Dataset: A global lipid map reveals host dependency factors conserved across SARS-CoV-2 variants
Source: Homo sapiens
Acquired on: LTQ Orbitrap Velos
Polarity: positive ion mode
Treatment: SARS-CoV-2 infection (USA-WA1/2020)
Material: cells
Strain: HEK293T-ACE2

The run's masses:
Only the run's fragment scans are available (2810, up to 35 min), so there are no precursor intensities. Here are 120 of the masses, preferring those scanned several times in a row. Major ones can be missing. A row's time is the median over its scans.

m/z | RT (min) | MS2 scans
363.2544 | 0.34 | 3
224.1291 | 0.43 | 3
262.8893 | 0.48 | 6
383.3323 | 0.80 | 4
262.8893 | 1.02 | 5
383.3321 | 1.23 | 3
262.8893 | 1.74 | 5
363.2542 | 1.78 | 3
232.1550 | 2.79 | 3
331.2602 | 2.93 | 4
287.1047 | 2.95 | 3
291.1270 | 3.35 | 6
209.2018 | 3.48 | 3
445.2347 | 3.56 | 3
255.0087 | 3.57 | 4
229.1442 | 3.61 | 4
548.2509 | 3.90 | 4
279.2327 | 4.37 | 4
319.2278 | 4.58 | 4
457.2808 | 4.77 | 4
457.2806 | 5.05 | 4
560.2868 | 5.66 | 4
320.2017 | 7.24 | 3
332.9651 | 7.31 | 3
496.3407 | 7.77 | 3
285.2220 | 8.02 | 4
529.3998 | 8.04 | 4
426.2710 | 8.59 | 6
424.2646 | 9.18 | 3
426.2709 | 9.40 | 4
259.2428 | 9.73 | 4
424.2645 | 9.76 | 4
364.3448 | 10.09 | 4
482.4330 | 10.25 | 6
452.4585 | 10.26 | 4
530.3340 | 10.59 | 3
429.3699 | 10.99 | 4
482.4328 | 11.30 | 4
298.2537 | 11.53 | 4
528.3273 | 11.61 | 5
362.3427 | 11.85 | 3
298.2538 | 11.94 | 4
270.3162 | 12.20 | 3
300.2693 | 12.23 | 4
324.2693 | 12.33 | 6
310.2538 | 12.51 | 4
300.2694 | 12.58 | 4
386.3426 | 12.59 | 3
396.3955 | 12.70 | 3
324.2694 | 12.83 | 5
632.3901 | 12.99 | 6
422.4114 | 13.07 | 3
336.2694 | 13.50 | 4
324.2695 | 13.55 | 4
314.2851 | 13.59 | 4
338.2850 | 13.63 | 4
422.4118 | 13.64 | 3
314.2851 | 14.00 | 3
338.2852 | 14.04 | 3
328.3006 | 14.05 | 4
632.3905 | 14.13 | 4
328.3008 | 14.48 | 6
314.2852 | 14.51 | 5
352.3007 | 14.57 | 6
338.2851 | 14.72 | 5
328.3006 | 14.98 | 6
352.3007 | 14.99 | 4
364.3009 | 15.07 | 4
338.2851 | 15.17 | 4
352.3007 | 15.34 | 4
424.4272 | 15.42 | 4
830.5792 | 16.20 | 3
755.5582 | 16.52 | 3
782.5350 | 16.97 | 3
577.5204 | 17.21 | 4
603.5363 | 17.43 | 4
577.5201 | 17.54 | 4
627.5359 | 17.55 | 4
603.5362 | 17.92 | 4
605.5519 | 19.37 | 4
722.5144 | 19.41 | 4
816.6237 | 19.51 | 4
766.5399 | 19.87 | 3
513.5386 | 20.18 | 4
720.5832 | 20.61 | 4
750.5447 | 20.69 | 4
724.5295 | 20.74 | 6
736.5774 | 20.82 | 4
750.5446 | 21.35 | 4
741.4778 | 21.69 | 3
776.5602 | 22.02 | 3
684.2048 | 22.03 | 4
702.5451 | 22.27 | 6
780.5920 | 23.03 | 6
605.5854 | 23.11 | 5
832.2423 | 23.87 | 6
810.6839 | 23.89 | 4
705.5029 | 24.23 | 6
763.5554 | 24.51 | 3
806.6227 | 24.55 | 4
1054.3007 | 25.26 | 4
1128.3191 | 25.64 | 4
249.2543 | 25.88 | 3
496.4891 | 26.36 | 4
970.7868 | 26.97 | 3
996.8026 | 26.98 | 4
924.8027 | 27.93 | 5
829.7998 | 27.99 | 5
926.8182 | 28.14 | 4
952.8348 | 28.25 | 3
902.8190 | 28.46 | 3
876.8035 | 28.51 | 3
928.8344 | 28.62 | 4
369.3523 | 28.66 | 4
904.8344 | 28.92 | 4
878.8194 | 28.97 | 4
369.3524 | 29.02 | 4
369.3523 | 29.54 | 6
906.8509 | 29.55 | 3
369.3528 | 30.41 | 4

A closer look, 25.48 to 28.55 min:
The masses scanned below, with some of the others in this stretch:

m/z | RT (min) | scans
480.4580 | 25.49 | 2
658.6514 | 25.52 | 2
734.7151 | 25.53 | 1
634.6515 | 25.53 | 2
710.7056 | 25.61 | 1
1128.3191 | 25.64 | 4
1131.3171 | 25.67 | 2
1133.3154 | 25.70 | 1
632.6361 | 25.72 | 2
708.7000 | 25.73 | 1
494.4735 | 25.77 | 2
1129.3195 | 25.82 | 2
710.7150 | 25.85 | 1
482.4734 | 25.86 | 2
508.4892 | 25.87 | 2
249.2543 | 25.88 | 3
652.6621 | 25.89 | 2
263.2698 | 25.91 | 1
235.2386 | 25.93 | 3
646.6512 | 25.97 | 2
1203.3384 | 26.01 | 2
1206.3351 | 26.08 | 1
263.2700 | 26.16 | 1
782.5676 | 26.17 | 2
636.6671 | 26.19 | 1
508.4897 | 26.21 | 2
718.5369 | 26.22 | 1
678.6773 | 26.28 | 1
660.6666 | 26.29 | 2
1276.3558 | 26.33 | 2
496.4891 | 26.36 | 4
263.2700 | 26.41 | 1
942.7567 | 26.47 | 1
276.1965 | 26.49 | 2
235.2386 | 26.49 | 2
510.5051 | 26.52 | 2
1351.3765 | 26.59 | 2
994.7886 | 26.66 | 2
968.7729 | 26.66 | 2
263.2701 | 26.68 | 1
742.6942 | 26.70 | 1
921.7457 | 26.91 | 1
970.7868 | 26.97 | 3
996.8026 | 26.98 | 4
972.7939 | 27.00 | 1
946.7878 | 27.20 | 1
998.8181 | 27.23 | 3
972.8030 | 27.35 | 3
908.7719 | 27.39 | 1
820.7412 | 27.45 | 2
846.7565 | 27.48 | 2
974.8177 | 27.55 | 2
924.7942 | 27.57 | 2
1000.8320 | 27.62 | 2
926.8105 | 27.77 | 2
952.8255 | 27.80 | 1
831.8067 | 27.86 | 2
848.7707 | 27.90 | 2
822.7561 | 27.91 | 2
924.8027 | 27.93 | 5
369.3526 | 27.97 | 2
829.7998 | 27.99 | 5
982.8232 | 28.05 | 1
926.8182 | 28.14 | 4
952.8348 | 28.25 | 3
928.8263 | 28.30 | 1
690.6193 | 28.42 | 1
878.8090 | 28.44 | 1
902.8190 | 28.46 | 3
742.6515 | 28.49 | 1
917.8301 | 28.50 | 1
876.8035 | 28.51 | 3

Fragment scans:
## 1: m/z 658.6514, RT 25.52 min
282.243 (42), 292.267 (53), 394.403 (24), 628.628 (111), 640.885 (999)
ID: Composition C44H84NO2+; not identified further. A better scan would help confirm this. Much of the strong signal is not assigned to this ion.

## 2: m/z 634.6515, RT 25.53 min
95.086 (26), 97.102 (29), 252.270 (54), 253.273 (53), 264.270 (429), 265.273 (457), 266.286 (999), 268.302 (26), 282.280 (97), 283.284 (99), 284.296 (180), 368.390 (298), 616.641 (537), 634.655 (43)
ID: Tentative composition C42H84NO2+.
Candidates for C42H83NO2 [M+H]+, with the chance of each: N-[(E,2S,3R)-3-hydroxyoctadec-4-en-2-yl]tetracosanamide, CCCCCCCCCCCCCC=CC(O)C(C)NC(=O)CCCCCCCCCCCCCCCCCCCCCCC (0.12) | CCCCCCCCCCCCCC=CC(O)CCNC(=O)CCCCCCCCCCCCCCCCCCCCCCC (in silico) (0.05) | CCCCCCCCCCCCCC=CCC(CO)NC(=O)CCCCCCCCCCCCCCCCCCCCCCC (in silico) (0.03) | other (0.80)
Peaks: 252.270 C17H34N+ | 264.270 C18H34N+ | 266.286 C18H36N+ | 282.280 C18H36NO+ | 284.296 C18H38NO+ | 368.390 C24H50NO+ | 616.641 C42H82NO+ | 634.655 C42H84NO2+ precursor

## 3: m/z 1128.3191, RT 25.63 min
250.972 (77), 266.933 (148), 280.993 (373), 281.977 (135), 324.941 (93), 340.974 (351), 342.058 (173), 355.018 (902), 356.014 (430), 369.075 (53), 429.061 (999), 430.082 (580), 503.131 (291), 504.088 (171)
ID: Reads as siloxane background ion. A better scan would help confirm this.

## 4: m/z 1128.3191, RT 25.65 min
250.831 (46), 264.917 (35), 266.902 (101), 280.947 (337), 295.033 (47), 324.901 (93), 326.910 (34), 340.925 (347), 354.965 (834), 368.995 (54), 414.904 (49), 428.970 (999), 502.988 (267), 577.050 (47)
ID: Reads as siloxane background ion. A better scan would help confirm this.

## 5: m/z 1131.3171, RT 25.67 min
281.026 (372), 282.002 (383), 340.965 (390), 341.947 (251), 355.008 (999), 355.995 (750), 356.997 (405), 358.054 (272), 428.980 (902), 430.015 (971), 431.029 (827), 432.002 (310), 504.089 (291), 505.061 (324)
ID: Reads as siloxane background ion. A better scan would help confirm this.

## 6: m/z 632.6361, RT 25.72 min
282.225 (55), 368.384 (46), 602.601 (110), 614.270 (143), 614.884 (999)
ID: Composition C42H82NO2+; not identified further. A better scan would help confirm this. Much of the strong signal is not assigned to this ion.

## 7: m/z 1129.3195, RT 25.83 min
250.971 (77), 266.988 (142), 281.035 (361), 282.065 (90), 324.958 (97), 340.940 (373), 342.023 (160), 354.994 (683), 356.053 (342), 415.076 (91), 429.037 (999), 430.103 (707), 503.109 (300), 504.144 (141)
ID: Reads as siloxane background ion. A better scan would help confirm this.

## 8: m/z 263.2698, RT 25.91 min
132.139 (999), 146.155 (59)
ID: Tentative composition C14H35N2O2+.
Peaks: 132.139 C7H18NO+ | 146.155 C8H20NO+

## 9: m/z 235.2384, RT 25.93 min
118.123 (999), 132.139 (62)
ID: Tentative composition C12H31N2O2+.
Peaks: 118.123 C6H16NO+ | 132.139 C7H18NO+

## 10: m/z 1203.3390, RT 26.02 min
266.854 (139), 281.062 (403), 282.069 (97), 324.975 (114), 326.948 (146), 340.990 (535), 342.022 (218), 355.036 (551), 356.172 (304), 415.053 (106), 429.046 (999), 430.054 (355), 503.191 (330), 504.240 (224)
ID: Reads as siloxane background ion. A better scan would help confirm this.

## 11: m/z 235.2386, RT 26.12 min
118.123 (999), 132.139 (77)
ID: Tentative composition C12H31N2O2+.
Peaks: 118.123 C6H16NO+ | 132.139 C7H18NO+

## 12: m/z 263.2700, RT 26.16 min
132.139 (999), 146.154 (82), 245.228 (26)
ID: Tentative composition C14H35N2O2+.
Peaks: 132.139 C7H18NO+ | 146.154 C8H20NO+

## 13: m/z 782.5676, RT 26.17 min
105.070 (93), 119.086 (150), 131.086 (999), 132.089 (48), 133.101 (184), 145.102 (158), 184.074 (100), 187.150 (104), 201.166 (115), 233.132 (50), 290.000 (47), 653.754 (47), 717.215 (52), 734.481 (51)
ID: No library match. No formula scored well. Small ions: 133.101 C10H13+, 131.086 C10H11+, 119.086 C9H11+, 105.070 C8H9+.

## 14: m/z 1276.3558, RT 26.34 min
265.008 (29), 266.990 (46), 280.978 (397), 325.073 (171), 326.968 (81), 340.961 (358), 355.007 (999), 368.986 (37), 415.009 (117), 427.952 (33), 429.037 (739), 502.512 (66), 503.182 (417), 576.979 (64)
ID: Reads as siloxane background ion. A better scan would help confirm this.

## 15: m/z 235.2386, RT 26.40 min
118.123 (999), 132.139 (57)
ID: Tentative composition C12H31N2O2+.
Peaks: 118.123 C6H16NO+ | 132.139 C7H18NO+

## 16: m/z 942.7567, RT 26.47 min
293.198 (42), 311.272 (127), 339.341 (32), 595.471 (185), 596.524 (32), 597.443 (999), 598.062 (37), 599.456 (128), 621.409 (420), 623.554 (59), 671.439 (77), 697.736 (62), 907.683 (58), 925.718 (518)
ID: Tentative composition C61H100NO6+.

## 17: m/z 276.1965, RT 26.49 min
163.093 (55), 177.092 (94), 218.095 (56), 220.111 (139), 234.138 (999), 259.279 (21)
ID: Composition C17H26NO2+; not identified further. A better scan would help confirm this. Much of the strong signal is not assigned to this ion.

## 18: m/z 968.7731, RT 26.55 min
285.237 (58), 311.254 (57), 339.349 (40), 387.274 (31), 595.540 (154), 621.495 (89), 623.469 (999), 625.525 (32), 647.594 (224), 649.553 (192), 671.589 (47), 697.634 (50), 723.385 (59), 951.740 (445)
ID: Tentative composition C63H102NO6+.

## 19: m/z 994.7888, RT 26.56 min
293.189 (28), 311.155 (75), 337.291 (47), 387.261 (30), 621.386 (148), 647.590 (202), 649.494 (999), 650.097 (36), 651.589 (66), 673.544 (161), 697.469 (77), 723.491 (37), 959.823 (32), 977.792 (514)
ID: Tentative composition C65H104NO6+. A better scan would help confirm this.

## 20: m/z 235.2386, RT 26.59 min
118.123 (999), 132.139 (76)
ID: Tentative composition C12H31N2O2+.
Peaks: 118.123 C6H16NO+ | 132.139 C7H18NO+

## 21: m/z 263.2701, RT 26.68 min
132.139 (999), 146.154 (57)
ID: Tentative composition C14H35N2O2+.
Peaks: 132.139 C7H18NO+ | 146.154 C8H20NO+

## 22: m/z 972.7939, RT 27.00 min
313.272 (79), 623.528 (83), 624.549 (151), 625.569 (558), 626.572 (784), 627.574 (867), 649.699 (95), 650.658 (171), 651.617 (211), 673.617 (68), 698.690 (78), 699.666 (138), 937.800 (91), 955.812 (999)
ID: Tentative composition C63H104NO6+. What was isolated is the M+2 isotope of that ion.

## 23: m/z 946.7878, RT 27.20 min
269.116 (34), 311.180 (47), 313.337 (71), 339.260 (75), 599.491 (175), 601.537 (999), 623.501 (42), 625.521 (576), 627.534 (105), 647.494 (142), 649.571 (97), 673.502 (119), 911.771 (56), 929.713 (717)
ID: Likely formula C61H100O6 ([M+NH4]+, ion C61H104NO6+). Likely class: Glycerolipids.
Peaks: 311.180 C24H23+ | 601.537 C43H69O+ | 625.521 C41H69O4+ | 647.494 C42H65NO4+•

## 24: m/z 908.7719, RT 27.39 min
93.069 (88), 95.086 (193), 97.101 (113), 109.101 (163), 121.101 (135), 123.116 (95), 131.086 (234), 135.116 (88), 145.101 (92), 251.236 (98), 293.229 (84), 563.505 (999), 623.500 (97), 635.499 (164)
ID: Tentative composition C58H102NO6+.
Peaks: 95.086 C7H11+ | 97.101 C7H13+ | 109.101 C8H13+ | 121.101 C9H13+ | 123.116 C9H15+ | 131.086 C10H11+ | 145.101 C11H13+ | 563.505 C36H67O4+

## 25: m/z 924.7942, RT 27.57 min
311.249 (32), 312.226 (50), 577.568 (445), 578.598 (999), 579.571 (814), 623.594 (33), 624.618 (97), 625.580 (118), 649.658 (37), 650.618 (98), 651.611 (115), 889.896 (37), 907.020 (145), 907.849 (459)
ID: Tentative composition C59H104NO6+. What was isolated is the M+2 isotope of that ion.

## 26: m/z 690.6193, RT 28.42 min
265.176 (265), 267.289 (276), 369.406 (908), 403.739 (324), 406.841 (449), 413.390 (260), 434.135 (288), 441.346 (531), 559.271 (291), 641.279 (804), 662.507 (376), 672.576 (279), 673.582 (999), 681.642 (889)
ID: Tentative composition C47H80NO2+. A better scan would help confirm this.

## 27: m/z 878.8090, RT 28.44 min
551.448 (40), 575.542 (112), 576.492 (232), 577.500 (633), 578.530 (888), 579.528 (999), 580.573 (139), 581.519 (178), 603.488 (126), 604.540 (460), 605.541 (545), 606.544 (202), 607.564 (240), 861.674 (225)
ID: Tentative composition C55H106NO6+. What was isolated is the M+2 isotope of that ion.

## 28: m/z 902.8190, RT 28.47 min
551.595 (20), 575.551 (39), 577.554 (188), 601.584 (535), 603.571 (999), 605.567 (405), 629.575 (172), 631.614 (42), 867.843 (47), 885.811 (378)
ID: Likely formula C57H104O6 ([M+NH4]+, ion C57H108NO6+).

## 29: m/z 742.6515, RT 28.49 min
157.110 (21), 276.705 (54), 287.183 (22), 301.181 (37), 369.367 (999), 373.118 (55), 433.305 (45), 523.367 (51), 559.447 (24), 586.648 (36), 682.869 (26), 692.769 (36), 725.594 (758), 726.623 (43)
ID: Tentative composition C51H84NO2+. A better scan would help confirm this. Much of the strong signal is not assigned to this ion.

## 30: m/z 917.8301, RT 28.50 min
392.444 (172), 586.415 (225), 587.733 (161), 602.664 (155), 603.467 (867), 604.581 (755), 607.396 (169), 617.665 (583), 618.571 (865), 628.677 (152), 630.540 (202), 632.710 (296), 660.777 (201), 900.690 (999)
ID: Tentative composition C57H109N2O6+. This ion alone may not settle the call.

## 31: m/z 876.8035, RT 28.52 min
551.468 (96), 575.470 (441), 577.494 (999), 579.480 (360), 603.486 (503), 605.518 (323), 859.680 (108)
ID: Composition C55H106NO6+; not identified further. A better scan would help confirm this. Much of the strong signal is not assigned to this ion.

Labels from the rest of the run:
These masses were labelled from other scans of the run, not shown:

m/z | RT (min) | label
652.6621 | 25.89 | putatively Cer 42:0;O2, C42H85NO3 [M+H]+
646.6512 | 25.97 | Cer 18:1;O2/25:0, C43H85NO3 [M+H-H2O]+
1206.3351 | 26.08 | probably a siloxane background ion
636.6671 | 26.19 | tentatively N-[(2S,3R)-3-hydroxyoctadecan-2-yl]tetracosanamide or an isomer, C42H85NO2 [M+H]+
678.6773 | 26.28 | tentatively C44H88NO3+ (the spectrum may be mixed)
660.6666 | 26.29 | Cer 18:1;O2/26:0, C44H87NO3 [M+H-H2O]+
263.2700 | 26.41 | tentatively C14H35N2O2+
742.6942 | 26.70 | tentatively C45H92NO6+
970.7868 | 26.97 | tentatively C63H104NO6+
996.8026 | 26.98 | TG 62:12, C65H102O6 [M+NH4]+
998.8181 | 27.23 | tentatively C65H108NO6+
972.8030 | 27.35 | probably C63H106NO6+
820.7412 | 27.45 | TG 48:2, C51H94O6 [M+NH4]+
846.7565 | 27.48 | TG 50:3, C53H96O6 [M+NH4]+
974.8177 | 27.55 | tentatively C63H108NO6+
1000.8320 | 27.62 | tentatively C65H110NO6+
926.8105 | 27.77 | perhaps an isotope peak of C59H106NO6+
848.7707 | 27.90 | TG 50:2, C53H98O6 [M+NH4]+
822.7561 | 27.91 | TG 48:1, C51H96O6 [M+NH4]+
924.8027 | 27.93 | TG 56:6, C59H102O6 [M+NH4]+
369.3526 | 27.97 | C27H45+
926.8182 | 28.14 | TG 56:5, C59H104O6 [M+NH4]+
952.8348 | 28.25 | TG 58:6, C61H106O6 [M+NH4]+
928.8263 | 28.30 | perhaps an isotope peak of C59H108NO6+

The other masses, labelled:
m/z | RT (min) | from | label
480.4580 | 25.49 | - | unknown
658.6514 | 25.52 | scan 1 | probably C44H84NO2+ (the spectrum may be mixed)
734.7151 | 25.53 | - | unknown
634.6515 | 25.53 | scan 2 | tentatively C42H84NO2+
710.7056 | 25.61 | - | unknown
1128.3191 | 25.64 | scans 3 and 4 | probably a siloxane background ion
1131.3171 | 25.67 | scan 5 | probably a siloxane background ion
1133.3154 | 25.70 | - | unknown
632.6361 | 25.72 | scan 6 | probably C42H82NO2+ (the spectrum may be mixed)
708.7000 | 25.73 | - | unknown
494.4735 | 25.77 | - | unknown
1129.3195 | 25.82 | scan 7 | probably a siloxane background ion
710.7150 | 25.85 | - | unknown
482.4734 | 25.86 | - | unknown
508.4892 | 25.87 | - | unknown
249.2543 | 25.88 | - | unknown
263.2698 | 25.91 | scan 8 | tentatively C14H35N2O2+
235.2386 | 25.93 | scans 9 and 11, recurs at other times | tentatively C12H31N2O2+ (perhaps background, or a peak's tail)
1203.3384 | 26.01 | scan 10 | probably a siloxane background ion
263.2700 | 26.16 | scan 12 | tentatively C14H35N2O2+
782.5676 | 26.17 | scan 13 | unknown
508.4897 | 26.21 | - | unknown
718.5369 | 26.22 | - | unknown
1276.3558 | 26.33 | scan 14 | probably a siloxane background ion
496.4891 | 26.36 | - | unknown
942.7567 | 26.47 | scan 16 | tentatively C61H100NO6+
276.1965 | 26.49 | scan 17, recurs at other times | probably C17H26NO2+ (the spectrum may be mixed) (perhaps background, or a peak's tail)
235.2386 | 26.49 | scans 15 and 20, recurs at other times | tentatively C12H31N2O2+ (perhaps background, or a peak's tail)
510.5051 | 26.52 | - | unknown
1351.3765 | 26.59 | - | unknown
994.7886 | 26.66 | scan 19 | tentatively C65H104NO6+
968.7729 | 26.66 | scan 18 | tentatively C63H102NO6+
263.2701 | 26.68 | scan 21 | tentatively C14H35N2O2+
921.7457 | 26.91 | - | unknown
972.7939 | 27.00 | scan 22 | perhaps an isotope peak of C63H104NO6+
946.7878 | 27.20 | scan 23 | probably C61H100O6 [M+NH4]+
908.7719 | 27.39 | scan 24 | tentatively C58H102NO6+
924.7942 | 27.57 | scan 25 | perhaps an isotope peak of C59H104NO6+
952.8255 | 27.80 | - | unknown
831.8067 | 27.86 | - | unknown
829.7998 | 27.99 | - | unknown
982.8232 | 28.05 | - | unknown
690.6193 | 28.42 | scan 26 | tentatively C47H80NO2+
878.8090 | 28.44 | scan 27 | perhaps an isotope peak of C55H106NO6+
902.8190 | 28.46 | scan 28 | probably C57H104O6 [M+NH4]+
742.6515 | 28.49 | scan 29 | tentatively C51H84NO2+ (the spectrum may be mixed)
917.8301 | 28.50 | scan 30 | tentatively C57H109N2O6+
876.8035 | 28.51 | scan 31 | probably C55H106NO6+ (the spectrum may be mixed)